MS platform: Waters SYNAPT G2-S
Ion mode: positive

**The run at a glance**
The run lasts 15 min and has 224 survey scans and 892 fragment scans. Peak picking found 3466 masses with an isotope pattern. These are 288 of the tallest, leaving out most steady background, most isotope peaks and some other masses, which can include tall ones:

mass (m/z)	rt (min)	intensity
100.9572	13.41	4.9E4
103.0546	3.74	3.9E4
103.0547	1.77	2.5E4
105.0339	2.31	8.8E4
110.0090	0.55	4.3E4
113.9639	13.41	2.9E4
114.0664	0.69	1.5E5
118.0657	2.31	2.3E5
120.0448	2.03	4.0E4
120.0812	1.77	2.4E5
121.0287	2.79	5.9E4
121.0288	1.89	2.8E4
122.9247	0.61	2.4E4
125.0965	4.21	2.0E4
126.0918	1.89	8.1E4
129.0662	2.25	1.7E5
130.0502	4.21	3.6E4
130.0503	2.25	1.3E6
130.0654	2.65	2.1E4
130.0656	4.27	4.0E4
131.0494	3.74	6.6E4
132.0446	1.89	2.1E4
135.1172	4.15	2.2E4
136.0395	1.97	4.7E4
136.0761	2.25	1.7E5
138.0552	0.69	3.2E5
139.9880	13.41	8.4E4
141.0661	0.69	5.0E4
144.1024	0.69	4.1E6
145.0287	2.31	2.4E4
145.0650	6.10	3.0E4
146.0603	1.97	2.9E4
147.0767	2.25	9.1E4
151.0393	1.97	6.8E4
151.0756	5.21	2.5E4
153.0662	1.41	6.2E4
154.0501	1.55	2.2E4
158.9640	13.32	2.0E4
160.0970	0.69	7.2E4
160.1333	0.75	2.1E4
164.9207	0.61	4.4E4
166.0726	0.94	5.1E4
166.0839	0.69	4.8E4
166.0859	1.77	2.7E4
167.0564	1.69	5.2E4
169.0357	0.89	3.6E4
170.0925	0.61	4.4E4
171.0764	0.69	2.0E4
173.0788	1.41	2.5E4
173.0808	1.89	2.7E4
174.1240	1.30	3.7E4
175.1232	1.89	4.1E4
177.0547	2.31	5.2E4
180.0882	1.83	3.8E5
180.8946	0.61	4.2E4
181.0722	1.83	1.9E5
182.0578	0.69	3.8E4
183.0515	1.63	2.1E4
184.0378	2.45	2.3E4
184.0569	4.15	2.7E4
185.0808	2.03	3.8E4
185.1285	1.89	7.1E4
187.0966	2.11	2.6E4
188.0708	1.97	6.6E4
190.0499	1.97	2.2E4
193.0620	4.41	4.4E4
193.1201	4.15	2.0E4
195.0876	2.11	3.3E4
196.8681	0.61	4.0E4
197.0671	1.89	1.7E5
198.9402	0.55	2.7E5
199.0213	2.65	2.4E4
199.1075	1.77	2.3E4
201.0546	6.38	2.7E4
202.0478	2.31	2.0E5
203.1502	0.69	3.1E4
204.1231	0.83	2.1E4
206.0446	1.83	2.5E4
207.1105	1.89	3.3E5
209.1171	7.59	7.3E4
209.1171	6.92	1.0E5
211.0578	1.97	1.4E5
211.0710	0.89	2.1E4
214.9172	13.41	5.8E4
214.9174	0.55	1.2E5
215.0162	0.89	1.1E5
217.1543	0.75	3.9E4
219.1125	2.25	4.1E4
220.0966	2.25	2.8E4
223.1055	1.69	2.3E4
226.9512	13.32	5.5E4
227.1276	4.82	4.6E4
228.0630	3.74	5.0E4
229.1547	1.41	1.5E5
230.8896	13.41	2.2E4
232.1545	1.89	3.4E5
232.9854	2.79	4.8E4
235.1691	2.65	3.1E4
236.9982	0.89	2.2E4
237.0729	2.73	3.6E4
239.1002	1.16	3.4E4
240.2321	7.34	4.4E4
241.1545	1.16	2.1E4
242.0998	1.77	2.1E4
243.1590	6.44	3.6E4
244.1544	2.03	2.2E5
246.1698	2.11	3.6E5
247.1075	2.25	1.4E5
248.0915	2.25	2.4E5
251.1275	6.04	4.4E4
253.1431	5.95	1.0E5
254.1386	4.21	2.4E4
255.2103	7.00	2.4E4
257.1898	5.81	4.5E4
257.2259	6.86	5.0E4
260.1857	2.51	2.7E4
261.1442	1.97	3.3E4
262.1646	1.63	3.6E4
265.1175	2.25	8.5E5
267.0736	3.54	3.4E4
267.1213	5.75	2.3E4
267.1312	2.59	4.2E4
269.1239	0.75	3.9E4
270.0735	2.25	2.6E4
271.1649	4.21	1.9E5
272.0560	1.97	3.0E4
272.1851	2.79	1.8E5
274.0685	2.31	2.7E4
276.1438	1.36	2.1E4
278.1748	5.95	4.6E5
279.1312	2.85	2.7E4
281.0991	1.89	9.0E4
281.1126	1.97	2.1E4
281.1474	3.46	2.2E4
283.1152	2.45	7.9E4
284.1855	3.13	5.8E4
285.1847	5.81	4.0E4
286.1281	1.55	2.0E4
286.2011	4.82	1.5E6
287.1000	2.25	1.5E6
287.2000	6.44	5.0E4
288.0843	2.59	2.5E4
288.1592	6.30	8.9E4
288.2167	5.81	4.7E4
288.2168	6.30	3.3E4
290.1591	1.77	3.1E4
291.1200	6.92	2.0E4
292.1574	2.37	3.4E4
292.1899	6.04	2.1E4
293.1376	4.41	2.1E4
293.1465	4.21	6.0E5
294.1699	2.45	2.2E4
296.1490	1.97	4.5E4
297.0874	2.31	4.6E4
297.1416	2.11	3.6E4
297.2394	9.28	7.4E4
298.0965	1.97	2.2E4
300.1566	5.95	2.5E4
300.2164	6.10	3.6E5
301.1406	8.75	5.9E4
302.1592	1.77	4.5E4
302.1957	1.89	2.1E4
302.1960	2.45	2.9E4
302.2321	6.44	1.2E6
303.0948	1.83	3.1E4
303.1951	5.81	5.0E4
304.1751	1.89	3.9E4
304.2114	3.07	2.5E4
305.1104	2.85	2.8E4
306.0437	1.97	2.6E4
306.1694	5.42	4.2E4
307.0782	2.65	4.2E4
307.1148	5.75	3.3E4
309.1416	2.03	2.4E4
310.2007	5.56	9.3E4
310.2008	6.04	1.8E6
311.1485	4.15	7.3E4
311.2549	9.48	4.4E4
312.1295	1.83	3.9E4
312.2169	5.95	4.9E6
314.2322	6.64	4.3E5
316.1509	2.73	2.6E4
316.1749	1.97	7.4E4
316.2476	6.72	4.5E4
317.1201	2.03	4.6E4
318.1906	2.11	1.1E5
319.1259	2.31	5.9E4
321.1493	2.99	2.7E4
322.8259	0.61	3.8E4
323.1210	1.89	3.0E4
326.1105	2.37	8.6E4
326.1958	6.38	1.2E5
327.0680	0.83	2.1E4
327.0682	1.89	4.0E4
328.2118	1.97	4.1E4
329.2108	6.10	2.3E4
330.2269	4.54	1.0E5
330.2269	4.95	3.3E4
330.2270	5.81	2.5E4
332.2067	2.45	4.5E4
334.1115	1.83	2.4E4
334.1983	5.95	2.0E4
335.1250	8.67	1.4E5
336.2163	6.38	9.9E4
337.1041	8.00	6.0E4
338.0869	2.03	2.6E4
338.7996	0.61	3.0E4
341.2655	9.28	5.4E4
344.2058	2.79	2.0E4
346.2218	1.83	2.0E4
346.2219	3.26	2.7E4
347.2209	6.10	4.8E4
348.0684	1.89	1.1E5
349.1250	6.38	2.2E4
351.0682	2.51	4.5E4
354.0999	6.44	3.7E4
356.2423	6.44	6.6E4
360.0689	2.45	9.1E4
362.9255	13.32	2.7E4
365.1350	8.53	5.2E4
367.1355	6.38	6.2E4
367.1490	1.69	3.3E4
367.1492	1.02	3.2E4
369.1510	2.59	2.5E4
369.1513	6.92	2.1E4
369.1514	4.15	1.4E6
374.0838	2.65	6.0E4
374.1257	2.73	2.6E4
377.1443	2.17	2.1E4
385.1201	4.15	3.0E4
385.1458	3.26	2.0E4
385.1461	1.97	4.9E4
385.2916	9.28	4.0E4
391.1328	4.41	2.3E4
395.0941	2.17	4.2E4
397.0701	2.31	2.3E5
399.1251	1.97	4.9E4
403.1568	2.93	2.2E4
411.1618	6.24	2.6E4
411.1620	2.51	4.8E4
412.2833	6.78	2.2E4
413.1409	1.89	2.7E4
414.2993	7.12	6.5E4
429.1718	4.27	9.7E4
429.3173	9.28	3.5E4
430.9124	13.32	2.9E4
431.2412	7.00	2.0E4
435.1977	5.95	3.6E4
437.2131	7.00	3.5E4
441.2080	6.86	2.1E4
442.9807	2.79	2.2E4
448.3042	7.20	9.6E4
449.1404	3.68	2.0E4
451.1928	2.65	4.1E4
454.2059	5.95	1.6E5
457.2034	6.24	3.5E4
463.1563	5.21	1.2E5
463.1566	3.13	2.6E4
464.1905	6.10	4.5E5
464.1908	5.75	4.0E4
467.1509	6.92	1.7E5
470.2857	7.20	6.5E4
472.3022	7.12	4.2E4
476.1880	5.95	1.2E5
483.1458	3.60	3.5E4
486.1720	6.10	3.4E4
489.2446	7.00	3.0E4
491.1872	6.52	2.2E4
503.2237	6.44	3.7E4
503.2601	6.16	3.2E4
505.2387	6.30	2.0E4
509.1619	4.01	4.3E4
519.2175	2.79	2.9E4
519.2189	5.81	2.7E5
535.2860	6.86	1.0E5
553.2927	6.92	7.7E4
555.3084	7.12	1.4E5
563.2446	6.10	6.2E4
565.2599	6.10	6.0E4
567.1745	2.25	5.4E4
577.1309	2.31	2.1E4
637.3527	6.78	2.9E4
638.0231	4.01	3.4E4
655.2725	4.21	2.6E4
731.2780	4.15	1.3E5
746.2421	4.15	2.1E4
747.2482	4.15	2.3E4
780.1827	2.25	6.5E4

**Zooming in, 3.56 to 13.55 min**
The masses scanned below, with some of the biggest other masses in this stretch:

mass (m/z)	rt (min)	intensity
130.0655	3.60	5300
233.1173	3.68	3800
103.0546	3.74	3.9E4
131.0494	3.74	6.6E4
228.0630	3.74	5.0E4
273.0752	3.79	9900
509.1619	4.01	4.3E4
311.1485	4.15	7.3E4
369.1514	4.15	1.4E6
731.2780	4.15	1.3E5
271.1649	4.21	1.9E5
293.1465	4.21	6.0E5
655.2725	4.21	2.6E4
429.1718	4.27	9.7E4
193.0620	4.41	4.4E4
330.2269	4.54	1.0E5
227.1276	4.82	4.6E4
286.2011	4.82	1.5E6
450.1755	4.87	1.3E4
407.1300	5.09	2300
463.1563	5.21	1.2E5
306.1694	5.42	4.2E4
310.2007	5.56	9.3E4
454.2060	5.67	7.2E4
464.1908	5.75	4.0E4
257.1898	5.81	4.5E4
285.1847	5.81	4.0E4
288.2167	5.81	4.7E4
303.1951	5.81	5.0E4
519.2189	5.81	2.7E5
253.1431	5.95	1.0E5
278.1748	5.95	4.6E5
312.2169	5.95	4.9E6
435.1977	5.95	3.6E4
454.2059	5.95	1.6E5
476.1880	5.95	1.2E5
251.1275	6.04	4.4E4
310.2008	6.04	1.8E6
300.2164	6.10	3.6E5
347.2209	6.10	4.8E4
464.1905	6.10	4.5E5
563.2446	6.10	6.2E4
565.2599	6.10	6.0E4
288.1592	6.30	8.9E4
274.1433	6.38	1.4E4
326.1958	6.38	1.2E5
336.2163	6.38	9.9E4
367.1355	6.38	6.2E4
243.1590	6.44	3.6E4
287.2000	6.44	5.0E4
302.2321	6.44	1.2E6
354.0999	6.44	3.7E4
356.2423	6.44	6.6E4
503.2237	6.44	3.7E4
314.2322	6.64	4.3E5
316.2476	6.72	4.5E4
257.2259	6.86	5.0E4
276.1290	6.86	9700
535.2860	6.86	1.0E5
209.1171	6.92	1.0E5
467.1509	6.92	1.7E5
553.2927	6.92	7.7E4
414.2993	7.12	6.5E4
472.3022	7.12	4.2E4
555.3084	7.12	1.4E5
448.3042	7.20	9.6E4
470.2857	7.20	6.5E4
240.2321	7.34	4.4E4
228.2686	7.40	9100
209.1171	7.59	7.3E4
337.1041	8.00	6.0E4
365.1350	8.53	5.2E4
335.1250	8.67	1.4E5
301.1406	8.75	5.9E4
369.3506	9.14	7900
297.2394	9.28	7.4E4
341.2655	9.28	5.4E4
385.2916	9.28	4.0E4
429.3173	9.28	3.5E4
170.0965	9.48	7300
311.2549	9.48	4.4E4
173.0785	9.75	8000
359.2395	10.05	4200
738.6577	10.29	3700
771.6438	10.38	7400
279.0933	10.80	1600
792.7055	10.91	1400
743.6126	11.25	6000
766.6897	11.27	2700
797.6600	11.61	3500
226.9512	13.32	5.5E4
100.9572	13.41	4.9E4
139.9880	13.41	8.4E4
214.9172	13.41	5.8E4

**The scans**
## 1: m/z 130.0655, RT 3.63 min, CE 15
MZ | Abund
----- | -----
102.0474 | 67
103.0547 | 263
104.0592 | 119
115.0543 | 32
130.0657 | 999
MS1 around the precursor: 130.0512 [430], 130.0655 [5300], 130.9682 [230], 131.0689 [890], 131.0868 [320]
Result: The ion is C9H8N+. Confidence 1.00.
Annotated peaks:
- m/z 130.0657 precursor
- m/z 103.0547 C8H7+ loss of HCN

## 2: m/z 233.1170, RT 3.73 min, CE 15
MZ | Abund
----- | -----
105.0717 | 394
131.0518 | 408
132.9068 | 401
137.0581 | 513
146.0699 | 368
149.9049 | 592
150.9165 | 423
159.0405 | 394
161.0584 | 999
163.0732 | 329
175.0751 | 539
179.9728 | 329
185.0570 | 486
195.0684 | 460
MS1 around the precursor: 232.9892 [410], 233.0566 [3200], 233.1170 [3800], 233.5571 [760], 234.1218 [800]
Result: Ion formula probably C14H17O3+. Some main peaks are unassigned, so the spectrum may be mixed. The spectrum may be mixed.

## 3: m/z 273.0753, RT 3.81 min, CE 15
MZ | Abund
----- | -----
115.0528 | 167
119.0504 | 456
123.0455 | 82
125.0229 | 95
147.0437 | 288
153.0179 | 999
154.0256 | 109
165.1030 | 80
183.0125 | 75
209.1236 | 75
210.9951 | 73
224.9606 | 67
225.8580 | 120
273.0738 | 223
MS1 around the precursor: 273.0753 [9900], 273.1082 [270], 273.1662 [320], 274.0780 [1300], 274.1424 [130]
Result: The ion is C15H13O5+. Confidence 1.00.
Annotated peaks:
- m/z 273.0738 precursor
- m/z 153.0179 C7H5O4+ loss of C8H8O
- m/z 147.0437 C9H7O2+ loss of C6H6O3
- m/z 125.0229 C6H5O3+ loss of C9H8O2
- m/z 123.0455 C7H7O2+ loss of C8H6O3
- m/z 119.0504 C8H7O+ loss of C7H6O4
Ranked candidates for C15H12O5 [M+H]+:
- 10% Naringenin chalcone, O=C(C=Cc1ccc(O)cc1)c1c(O)cc(O)cc1O
- 90% none of these

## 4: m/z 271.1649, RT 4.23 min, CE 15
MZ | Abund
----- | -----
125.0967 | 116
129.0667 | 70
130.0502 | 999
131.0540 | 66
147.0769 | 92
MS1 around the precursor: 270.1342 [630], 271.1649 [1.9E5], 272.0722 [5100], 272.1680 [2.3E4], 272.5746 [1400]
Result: Likely formula C13H22N2O4 ([M+H]+, ion C13H23N2O4+). Confidence 0.95.
Annotated peaks:
- m/z 147.0769 C5H11N2O3+ loss of C8H12O
- m/z 130.0502 C5H8NO3+ loss of C8H15NO
- m/z 129.0667 C5H9N2O2+ loss of C8H14O2
- m/z 125.0967 C8H13O+ loss of C5H10N2O3

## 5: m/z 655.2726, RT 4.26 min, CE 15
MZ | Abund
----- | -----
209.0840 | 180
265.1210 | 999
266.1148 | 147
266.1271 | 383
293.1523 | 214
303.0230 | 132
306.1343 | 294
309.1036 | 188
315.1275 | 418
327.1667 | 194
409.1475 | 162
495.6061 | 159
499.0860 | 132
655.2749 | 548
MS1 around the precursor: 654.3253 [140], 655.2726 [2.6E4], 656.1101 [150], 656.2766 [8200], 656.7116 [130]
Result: Tentative formulas, best first: C30H43N2O14+, score 0.13. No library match.

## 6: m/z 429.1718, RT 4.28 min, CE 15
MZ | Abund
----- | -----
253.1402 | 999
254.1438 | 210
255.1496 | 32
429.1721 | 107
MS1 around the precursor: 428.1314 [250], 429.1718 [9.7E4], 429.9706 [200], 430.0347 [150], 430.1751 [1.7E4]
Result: The ion is C18H30NaO10+. Confidence 0.98.
Annotated peaks:
- m/z 429.1721 precursor
- m/z 253.1402 C12H22NaO4+ loss of C6H8O6

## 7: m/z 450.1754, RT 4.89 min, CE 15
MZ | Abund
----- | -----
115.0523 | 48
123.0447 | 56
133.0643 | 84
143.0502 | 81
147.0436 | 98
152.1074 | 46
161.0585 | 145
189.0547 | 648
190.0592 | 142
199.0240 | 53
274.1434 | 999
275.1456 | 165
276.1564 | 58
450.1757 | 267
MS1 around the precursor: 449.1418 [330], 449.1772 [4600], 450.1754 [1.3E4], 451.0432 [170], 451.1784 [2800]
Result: Likely formula C22H27NO9 ([M+H]+, ion C22H28NO9+). Confidence 0.97. Likely class: Organooxygen compounds.
Annotated peaks:
- m/z 450.1757 precursor
- m/z 274.1434 C16H20NO3+ loss of C6H8O6
- m/z 199.0240 C8H7O6+
- m/z 189.0547 C11H9O3+
- m/z 161.0585 C10H9O2+
- m/z 152.1074 C9H14NO+
- m/z 147.0436 C9H7O2+
- m/z 143.0502 C10H7O+
- m/z 133.0643 C9H9O+
- m/z 123.0447 C7H7O2+
Ranked candidates for C22H27NO9 [M+H]+:
- 17% O=C(O)C1OC(Oc2cc(C=CC=CC(=O)N3CCCCC3)ccc2O)C(O)C(O)C1O
- 6% O=C(O)C1OC(Oc2ccc(C=CC=CC(=O)N3CCCCC3)cc2O)C(O)C(O)C1O (in silico)
- 77% none of these

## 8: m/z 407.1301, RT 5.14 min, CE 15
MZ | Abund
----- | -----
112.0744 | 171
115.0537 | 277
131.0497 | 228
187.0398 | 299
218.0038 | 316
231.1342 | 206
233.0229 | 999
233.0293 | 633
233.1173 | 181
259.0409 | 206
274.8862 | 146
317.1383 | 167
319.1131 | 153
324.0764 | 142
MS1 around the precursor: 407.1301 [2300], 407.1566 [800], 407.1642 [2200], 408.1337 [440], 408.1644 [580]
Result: Formula: undetermined. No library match. The spectrum may be mixed.

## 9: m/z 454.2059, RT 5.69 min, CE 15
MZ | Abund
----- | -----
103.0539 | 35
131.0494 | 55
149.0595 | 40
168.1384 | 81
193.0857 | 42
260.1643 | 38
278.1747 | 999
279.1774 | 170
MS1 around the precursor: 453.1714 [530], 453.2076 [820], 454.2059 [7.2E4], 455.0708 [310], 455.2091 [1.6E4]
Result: Likely formula C22H31NO9 ([M+H]+, ion C22H32NO9+). Confidence 0.96.
Annotated peaks:
- m/z 278.1747 C16H24NO3+ loss of C6H8O6
- m/z 193.0857 C11H13O3+
- m/z 168.1384 C10H18NO+
- m/z 149.0595 C9H9O2+
- m/z 131.0494 C9H7O+
Ranked candidates for C22H31NO9 [M+H]+:
- 8% O=C(O)C1OC(Oc2cc(CCCCC(=O)N3CCCCC3)ccc2O)C(O)C(O)C1O (in silico)
- 8% O=C(O)C1OC(Oc2ccc(CCCCC(=O)N3CCCCC3)cc2O)C(O)C(O)C1O (in silico)
- 84% none of these

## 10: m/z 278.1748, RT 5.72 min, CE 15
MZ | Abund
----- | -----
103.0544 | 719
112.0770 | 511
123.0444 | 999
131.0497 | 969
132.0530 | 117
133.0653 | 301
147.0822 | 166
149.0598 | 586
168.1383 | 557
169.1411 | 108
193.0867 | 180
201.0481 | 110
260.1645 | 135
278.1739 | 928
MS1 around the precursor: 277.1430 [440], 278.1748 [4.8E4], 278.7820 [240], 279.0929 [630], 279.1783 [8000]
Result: Ion formula probably C16H24NO3+. Confidence 0.81.
Annotated peaks:
- m/z 278.1739 precursor
- m/z 260.1645 C16H22NO2+ loss of H2O
- m/z 193.0867 C11H13O3+ loss of C5H11N
- m/z 168.1383 C10H18NO+ loss of C6H6O2
- m/z 149.0598 C9H9O2+ loss of C7H15NO
- m/z 133.0653 C9H9O+ loss of C7H15NO2
- m/z 131.0497 C9H7O+ loss of C7H17NO2
- m/z 123.0444 C7H7O2+ loss of C9H17NO
- m/z 112.0770 C6H10NO+ loss of C10H14O2
- m/z 103.0544 C8H7+ loss of C8H17NO3

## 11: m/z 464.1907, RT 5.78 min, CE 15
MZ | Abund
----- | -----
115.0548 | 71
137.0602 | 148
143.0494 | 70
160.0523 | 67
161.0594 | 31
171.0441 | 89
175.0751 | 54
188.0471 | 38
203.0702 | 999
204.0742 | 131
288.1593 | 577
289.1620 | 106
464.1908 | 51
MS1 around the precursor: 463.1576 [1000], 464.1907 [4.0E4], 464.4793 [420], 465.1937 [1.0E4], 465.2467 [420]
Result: Likely formula C23H29NO9 ([M+H]+, ion C23H30NO9+). Confidence 0.96.
Annotated peaks:
- m/z 464.1908 precursor
- m/z 288.1593 C17H22NO3+ loss of C6H8O6
- m/z 203.0702 C12H11O3+
- m/z 175.0751 C11H11O2+
- m/z 171.0441 C11H7O2+
- m/z 143.0494 C10H7O+
- m/z 137.0602 C8H9O2+
- m/z 115.0548 C9H7+
Ranked candidates for C23H29NO9 [M+H]+:
- 21% COc1cc(C=CC=CC(=O)N2CCCCC2)ccc1OC1OC(C(=O)O)C(O)C(O)C1O (in silico)
- 3% COc1ccc(C=CC=CC(=O)N2CCCCC2)cc1OC1OC(C(=O)O)C(O)C(O)C1O (in silico)
- 76% none of these

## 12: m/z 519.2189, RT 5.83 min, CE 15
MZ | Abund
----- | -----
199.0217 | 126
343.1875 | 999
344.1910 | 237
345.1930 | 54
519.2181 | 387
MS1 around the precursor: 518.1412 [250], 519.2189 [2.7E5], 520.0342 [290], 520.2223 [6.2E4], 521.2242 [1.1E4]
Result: Likely formula C25H36O10 ([M+Na]+, ion C25H36NaO10+). Confidence 0.93.
Annotated peaks:
- m/z 519.2181 precursor
- m/z 343.1875 C19H28NaO4+ loss of C6H8O6
- m/z 199.0217 C6H8NaO6+

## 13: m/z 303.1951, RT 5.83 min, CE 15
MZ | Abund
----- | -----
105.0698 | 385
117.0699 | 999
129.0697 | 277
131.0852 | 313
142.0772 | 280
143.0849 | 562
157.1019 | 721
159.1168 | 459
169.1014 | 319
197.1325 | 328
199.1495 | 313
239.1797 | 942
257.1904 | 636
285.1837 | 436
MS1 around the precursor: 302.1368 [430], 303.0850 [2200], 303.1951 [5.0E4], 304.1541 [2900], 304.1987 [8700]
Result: The ion is C19H27O3+. Confidence 1.00.
Annotated peaks:
- m/z 285.1837 C19H25O2+ loss of H2O
- m/z 257.1904 C18H25O+ loss of CH2O2
- m/z 239.1797 C18H23+ loss of CH2O2 + H2O
- m/z 199.1495 C15H19+ loss of C4H8O3
- m/z 197.1325 C15H17+ loss of C4H10O3
- m/z 169.1014 C13H13+ loss of C6H14O3
- m/z 159.1168 C12H15+ loss of C7H12O3
- m/z 157.1019 C12H13+ loss of C7H14O3
- m/z 143.0849 C11H11+ loss of C8H16O3
- m/z 131.0852 C10H11+ loss of C9H16O3
- m/z 129.0697 C10H9+ loss of C9H18O3
- m/z 117.0699 C9H9+ loss of C10H18O3
- m/z 105.0698 C8H9+ loss of C11H18O3

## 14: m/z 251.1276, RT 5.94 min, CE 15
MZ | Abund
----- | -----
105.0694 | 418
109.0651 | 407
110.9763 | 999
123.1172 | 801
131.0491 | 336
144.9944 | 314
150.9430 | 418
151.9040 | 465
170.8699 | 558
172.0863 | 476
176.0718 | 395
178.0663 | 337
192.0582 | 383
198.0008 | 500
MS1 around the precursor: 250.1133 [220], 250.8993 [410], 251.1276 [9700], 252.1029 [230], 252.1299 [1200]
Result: Ion formula probably C14H19O4+. Some main peaks are unassigned, so the spectrum may be mixed.

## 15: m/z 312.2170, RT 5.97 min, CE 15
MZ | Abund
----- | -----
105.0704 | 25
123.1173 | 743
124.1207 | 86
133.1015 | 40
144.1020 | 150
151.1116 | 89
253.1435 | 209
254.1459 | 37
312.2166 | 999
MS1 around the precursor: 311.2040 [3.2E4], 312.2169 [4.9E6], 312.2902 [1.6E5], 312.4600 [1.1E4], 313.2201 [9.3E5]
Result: The ion is C17H30NO4+. Confidence 0.93.
Annotated peaks:
- m/z 312.2166 precursor
- m/z 253.1435 C14H21O4+ loss of C3H9N
- m/z 151.1116 C10H15O+ loss of C7H15NO3
- m/z 144.1020 C7H14NO2+ loss of C10H16O2
- m/z 133.1015 C10H13+ loss of C7H17NO4
- m/z 123.1173 C9H15+ loss of C8H15NO4
Ranked candidates for C17H29NO4 [M+H]+:
- 23% CC(C)=CCCC(C)=CC(=O)OC(CC(=O)[O-])C[N+](C)(C)C
- 77% none of these

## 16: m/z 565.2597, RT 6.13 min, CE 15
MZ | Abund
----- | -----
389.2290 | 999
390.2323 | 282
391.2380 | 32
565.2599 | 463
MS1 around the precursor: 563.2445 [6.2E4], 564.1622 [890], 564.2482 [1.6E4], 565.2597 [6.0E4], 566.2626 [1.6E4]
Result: Likely formula C27H42O11 ([M+Na]+, ion C27H42NaO11+). Confidence 0.99.
Annotated peaks:
- m/z 565.2599 precursor
- m/z 389.2290 C21H34NaO5+ loss of C6H8O6
Ranked candidates for C27H42O11 [M+Na]+:
- 21% Cortolone-3-glucuronide, CC12CC(OC3OC(C(=O)O)C(O)C(O)C3O)CCC1CCC1C2C(=O)CC2(C)C1CCC2(O)C(O)CO
- 11% CC12CCC(O)CC1CCC1C2C(O)CC2(C)C1CCC2(O)C(=O)COC1OC(C(=O)O)C(O)C(O)C1O
- 8% CC12CCC(OC3OC(C(=O)O)C(O)C(O)C3O)CC1CCC1C2C(O)CC2(C)C1CCC2(O)C(=O)CO
- 5% CC12CC(=O)C(OC3OC(C(=O)O)C(O)C(O)C3O)CC1CCC1C2C(O)CC2(C)C1CCC2(O)CCO
- 55% none of these

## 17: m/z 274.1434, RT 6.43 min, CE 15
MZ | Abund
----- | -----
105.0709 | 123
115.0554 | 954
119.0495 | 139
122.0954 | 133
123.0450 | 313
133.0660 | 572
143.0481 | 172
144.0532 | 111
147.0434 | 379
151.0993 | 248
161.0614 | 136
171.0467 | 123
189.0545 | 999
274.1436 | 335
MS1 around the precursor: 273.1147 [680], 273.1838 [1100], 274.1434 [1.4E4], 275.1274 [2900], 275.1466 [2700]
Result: The ion is C16H20NO3+. Confidence 1.00.
Annotated peaks:
- m/z 274.1436 precursor
- m/z 189.0545 C11H9O3+ loss of C5H11N
- m/z 147.0434 C9H7O2+ loss of C7H13NO
- m/z 143.0481 C10H7O+ loss of C6H13NO2
- m/z 133.0660 C9H9O+ loss of C7H11NO2
- m/z 123.0450 C7H7O2+ loss of C9H13NO
- m/z 122.0954 C8H12N+ loss of C8H8O3
- m/z 119.0495 C8H7O+ loss of C8H13NO2
- m/z 115.0554 C9H7+ loss of C7H13NO3
- m/z 105.0709 C8H9+ loss of C8H11NO3

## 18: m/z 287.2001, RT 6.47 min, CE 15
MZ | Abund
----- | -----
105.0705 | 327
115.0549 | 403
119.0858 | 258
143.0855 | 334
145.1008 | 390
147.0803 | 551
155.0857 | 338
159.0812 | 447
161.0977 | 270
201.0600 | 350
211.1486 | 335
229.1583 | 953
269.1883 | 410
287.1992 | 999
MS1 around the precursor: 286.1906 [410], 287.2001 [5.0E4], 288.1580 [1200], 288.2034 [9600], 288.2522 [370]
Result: The ion is C19H27O2+. Confidence 0.99.
Annotated peaks:
- m/z 287.1992 precursor
- m/z 269.1883 C19H25O+ loss of H2O
- m/z 229.1583 C16H21O+ loss of C3H6O
- m/z 211.1486 C16H19+ loss of C3H8O2
- m/z 159.0812 C11H11O+ loss of C8H16O
- m/z 155.0857 C12H11+ loss of C7H16O2
- m/z 147.0803 C10H11O+ loss of C9H16O
- m/z 145.1008 C11H13+ loss of C8H14O2
- m/z 143.0855 C11H11+ loss of C8H16O2
- m/z 119.0858 C9H11+ loss of C10H16O2
- m/z 115.0549 C9H7+ loss of C10H20O2
- m/z 105.0705 C8H9+ loss of C11H18O2

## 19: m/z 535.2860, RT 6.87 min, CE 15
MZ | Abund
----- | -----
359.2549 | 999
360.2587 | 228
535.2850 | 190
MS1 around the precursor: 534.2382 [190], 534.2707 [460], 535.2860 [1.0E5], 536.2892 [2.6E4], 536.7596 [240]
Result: Likely formula C27H44O9 ([M+Na]+, ion C27H44NaO9+). Confidence 0.98.
Annotated peaks:
- m/z 535.2850 precursor
- m/z 359.2549 C21H36NaO3+ loss of C6H8O6
Ranked candidates for C27H44O9 [M+Na]+:
- 9% Pregnanetriol 3a-O-b-glucuronide, CC(O)C1(O)CCC2C3CCC4CC(OC5OC(C(=O)O)C(O)C(O)C5O)CCC4(C)C3CCC21C
- 4% CC(O)C1CCC2C3CC(O)C4CC(OC5OC(C(=O)O)C(O)C(O)C5O)CCC4(C)C3CCC12C
- 87% none of these

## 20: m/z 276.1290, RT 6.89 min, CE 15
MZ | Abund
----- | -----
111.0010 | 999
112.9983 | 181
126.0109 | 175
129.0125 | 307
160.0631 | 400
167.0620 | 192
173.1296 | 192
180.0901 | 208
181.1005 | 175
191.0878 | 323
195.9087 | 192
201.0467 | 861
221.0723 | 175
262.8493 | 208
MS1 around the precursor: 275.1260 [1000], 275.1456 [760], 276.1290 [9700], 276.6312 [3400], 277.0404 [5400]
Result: Formula: undetermined. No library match.

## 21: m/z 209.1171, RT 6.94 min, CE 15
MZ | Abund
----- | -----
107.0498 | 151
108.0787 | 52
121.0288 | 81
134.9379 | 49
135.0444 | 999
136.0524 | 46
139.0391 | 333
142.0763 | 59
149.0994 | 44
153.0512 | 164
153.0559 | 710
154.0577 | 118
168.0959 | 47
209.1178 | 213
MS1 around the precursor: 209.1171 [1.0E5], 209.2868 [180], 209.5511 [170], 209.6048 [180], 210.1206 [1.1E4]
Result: The ion is C12H17O3+. Confidence 0.97.
Annotated peaks:
- m/z 209.1178 precursor
- m/z 153.0559 C8H9O3+ loss of C4H8
- m/z 139.0391 C7H7O3+ loss of C5H10
- m/z 135.0444 C8H7O2+ loss of C4H10O
- m/z 121.0288 C7H5O2+ loss of C5H12O
- m/z 107.0498 C7H7O+ loss of C5H10O2

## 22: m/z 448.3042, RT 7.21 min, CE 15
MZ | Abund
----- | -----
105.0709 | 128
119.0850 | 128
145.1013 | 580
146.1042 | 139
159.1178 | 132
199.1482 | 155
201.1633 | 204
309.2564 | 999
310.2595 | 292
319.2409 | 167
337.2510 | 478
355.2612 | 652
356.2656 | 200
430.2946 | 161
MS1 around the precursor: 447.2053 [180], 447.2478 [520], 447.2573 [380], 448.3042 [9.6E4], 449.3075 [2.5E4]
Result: Likely formula C26H41NO5 ([M+H]+, ion C26H42NO5+). Confidence 0.93.
Annotated peaks:
- m/z 430.2946 C26H40NO4+ loss of H2O
- m/z 355.2612 C24H35O2+ loss of C2H7NO3
- m/z 337.2510 C24H33O+
- m/z 319.2409 C24H31+
- m/z 309.2564 C23H33+ loss of C3H9NO5
- m/z 201.1633 C15H21+
- m/z 199.1482 C15H19+
- m/z 159.1178 C12H15+
- m/z 145.1013 C11H13+
- m/z 119.0850 C9H11+
- m/z 105.0709 C8H9+
Ranked candidates for C26H41NO5 [M+H]+:
- 12% CC(CCC(=O)NCC(=O)O)C1CCC2C3CCC4CC(O)CCC4(C)C3CC(=O)C12C (in silico)
- 88% none of these

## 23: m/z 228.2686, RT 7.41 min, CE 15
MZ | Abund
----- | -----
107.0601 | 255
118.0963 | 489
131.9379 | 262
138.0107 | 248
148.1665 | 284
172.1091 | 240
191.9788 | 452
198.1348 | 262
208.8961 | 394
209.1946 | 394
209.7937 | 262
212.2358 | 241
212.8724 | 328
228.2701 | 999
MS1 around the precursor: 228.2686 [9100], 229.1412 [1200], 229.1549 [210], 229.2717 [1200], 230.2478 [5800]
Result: Ion formula probably C15H34N+. Some main peaks are unassigned, so the spectrum may be mixed.

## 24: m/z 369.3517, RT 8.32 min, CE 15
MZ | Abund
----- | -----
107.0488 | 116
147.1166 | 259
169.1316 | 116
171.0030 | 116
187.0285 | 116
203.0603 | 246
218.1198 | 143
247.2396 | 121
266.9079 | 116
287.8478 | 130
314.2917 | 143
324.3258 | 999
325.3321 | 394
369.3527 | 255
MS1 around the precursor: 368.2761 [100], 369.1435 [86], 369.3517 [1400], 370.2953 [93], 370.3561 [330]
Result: Ion formula probably C27H45+. This spectrum alone may not be enough to confirm it. Some main peaks are unassigned, so the spectrum may be mixed. The spectrum may be mixed.

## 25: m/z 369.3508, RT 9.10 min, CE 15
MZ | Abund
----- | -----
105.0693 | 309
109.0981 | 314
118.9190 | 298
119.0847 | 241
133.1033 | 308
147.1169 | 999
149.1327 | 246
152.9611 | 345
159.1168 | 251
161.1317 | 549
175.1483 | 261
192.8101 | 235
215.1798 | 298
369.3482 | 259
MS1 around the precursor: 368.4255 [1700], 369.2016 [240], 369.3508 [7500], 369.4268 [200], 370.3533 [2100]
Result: Ion formula probably C27H45+. This spectrum alone may not be enough to confirm it. Some main peaks are unassigned, so the spectrum may be mixed.

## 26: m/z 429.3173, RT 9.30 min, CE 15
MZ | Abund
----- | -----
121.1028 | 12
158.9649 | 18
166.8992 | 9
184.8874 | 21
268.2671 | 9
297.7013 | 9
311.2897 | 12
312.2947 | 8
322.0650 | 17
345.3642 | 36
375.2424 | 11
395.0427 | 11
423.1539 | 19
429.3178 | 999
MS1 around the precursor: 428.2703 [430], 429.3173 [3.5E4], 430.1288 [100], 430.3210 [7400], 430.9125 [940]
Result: Formula: undetermined. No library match.

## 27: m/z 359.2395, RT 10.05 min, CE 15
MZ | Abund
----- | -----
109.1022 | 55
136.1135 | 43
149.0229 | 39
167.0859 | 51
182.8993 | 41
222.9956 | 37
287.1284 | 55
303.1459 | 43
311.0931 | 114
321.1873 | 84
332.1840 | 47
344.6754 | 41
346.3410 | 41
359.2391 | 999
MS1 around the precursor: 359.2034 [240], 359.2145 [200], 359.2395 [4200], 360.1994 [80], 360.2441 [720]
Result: Fragments with one fitting formula: 136.1135 C9H14N+, 109.1022 C8H13+. Formula: undetermined. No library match.

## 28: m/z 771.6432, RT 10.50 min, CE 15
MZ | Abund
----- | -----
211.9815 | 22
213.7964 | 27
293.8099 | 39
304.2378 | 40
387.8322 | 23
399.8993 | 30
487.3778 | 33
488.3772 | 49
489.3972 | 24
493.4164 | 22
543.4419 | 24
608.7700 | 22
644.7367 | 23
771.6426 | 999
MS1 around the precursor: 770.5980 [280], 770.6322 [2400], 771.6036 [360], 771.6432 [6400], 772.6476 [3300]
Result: Ion formula probably C47H88NaO6+. This ion alone may not settle the call.

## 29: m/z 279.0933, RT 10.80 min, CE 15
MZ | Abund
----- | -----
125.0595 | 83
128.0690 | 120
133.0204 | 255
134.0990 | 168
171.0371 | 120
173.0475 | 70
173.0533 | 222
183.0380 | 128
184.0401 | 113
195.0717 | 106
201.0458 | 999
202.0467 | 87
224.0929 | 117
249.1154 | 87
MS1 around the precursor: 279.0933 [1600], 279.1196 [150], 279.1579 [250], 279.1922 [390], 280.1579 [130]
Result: Best structure, with high confidence: Triphenylphosphine oxide, O=P(c1ccccc1)(c1ccccc1)c1ccccc1 (C18H15OP, [M+H]+). Confidence 0.92.
Annotated peaks:
- m/z 201.0458 C12H10OP+ from *P(=O)(c1ccccc1)c1ccccc1
Ranked candidates for C18H15OP [M+H]+:
- 92% Triphenylphosphine oxide, O=P(c1ccccc1)(c1ccccc1)c1ccccc1
- 8% none of these

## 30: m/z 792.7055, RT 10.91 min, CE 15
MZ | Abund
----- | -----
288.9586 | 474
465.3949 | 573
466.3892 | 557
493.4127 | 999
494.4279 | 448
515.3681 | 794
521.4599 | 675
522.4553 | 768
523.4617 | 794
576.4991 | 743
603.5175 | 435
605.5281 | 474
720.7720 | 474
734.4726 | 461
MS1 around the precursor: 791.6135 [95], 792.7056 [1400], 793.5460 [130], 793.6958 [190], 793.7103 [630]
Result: Ion formula probably C49H94NO6+.

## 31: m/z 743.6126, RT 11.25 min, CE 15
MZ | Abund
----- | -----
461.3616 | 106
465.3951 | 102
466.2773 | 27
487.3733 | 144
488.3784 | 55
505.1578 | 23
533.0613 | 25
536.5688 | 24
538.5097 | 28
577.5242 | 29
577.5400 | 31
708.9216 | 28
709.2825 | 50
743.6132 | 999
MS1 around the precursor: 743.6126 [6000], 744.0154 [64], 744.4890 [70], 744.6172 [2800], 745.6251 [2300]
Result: Tentative formulas, best first: C42H83N2O8+, score 0.09. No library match.

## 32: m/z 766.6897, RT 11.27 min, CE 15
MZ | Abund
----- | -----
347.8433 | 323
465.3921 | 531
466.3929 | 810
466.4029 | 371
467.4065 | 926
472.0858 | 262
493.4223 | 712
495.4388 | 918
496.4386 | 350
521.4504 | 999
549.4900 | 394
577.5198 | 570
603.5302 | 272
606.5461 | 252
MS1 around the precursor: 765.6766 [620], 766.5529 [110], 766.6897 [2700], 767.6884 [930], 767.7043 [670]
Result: The ion is C47H92NO6+. Confidence 0.95.
Annotated peaks:
- m/z 606.5461 C38H72NO4+ loss of C9H20O2
- m/z 577.5198 C37H69O4+ loss of C10H23NO2
- m/z 549.4900 C35H65O4+
- m/z 496.4386 C30H58NO4+
- m/z 495.4388 C31H59O4+
- m/z 493.4223 C31H57O4+
- m/z 467.4065 C29H55O4+
- m/z 466.3929 C28H52NO4+
- m/z 465.3921 C29H53O4+

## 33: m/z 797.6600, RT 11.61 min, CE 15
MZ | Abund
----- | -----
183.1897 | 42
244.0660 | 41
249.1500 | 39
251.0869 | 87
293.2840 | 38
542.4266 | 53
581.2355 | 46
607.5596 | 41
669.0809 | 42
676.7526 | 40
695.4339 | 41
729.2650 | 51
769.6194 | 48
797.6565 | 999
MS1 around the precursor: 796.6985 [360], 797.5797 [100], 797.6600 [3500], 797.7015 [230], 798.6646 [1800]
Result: Ion formula probably C49H90NaO6+. This ion alone may not settle the call.

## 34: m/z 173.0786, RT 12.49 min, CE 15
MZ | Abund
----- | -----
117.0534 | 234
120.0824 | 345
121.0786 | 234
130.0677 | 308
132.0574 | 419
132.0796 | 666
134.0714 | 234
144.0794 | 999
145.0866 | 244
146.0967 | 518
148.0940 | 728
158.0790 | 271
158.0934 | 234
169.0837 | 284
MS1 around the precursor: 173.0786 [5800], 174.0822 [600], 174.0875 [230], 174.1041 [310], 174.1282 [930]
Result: Fragments with one fitting formula: 117.0534 C5H9O3+. Formula: undetermined. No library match.

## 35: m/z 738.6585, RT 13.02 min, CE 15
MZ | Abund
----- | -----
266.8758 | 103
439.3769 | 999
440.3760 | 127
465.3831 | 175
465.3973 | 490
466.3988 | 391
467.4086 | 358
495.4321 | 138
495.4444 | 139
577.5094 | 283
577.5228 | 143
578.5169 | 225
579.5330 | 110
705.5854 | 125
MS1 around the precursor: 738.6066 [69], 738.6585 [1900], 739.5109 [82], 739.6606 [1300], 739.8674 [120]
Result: The ion is C45H88NO6+. Confidence 0.95.
Annotated peaks:
- m/z 579.5330 C37H71O4+ loss of C8H17NO2
- m/z 578.5169 C36H68NO4+ loss of C9H20O2
- m/z 577.5228 C37H69O4+ loss of C8H19NO2
- m/z 495.4444 C31H59O4+
- m/z 467.4086 C29H55O4+
- m/z 465.3973 C29H53O4+
- m/z 440.3760 C26H50NO4+
- m/z 439.3769 C27H51O4+

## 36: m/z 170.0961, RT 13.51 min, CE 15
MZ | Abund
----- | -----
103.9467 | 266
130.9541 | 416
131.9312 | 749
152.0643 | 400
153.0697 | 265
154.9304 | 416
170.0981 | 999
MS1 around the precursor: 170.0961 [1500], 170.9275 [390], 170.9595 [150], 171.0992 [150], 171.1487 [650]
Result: The ion is C12H12N+. This scan alone may not settle the call. Some main peaks are unassigned, so the spectrum may be mixed. The spectrum may be mixed.

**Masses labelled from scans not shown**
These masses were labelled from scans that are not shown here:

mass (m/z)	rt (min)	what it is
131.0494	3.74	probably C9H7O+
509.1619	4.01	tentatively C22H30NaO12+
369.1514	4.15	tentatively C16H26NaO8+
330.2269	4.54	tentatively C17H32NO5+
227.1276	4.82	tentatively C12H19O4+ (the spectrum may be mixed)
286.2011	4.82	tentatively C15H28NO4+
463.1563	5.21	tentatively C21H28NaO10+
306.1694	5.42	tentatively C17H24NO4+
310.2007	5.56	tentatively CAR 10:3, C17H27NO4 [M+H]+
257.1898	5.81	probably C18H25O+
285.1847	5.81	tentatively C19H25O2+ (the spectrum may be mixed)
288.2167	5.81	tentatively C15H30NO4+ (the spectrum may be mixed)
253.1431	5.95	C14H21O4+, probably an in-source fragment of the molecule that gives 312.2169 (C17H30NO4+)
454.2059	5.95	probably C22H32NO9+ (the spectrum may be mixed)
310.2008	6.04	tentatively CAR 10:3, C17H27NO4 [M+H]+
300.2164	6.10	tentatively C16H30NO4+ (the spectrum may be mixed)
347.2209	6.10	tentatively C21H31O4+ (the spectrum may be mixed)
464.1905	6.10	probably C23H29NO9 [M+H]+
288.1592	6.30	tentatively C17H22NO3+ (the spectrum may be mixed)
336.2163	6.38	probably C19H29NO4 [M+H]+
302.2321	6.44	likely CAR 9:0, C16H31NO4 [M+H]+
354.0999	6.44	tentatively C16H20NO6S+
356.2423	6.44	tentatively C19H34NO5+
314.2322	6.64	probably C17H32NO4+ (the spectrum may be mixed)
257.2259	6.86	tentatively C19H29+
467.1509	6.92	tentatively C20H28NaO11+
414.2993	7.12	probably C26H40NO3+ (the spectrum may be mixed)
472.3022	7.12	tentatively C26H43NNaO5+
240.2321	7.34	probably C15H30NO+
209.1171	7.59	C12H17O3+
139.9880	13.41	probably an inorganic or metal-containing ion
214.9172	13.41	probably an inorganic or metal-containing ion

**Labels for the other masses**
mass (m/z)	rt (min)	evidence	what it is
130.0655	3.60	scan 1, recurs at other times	C9H8N+ (perhaps background, or a peak's tail)
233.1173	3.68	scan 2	tentatively C14H17O3+ (the spectrum may be mixed)
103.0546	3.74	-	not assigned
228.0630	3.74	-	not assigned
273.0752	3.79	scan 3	C15H13O5+
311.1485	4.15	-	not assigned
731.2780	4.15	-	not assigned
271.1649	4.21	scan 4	probably C13H22N2O4 [M+H]+
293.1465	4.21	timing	probably [M+Na]+ of the molecule that gives 271.1649 (C13H22N2O4)
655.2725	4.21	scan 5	not assigned
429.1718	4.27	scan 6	C18H30NaO10+
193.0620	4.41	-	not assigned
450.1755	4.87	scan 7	probably C22H27NO9 [M+H]+
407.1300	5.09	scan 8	not assigned
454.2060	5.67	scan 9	probably C22H31NO9 [M+H]+
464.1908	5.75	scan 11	probably C23H29NO9 [M+H]+
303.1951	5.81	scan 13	C19H27O3+
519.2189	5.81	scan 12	probably C25H36O10 [M+Na]+
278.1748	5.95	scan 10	tentatively C16H24NO3+
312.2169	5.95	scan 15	C17H30NO4+
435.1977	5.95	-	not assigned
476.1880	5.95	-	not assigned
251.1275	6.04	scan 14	tentatively C14H19O4+ (the spectrum may be mixed)
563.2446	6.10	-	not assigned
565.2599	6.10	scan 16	probably C27H42O11 [M+Na]+
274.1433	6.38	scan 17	C16H20NO3+
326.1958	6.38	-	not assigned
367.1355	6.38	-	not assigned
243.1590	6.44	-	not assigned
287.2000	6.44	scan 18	C19H27O2+
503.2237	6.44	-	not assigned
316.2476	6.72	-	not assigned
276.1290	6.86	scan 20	not assigned
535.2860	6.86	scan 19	probably C27H44O9 [M+Na]+
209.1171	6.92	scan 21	C12H17O3+
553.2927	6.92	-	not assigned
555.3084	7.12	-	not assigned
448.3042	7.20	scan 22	probably C26H41NO5 [M+H]+
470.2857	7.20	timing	probably [M+Na]+ of the molecule that gives 448.3042 (C26H41NO5)
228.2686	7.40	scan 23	tentatively C15H34N+ (the spectrum may be mixed)
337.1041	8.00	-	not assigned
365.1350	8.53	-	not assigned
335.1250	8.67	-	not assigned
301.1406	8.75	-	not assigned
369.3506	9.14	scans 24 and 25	tentatively C27H45+ (the spectrum may be mixed)
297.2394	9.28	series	likely a PEG-type polymer or detergent, in a series with steps of C2H4O
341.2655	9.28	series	likely a PEG-type polymer or detergent, in a series with steps of C2H4O
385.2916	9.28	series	likely a PEG-type polymer or detergent, in a series with steps of C2H4O
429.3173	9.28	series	likely a PEG-type polymer or detergent, in a series with steps of C2H4O
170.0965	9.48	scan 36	probably C12H12N+ (the spectrum may be mixed)
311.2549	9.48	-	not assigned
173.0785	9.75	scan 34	not assigned
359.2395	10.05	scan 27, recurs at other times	not assigned (perhaps background, or a peak's tail)
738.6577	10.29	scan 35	C45H88NO6+
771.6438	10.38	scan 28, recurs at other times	tentatively C47H88NaO6+ (perhaps background, or a peak's tail)
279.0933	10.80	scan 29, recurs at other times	Triphenylphosphine oxide, C18H15OP [M+H]+, usually a lab contaminant (perhaps background, or a peak's tail)
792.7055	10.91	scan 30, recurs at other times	tentatively C49H94NO6+ (perhaps background, or a peak's tail)
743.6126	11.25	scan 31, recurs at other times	not assigned (perhaps background, or a peak's tail)
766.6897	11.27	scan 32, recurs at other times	C47H92NO6+ (perhaps background, or a peak's tail)
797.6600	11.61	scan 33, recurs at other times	tentatively C49H90NaO6+ (perhaps background, or a peak's tail)
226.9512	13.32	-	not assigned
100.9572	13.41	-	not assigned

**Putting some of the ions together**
- At 4.21 min, 2 masses probably come from one molecule, C13H22N2O4: 271.1649 [M+H]+ and 293.1465 [M+Na]+.
- At 7.20 min, 2 masses probably come from one molecule, C26H41NO5: 448.3042 [M+H]+ and 470.2857 [M+Na]+.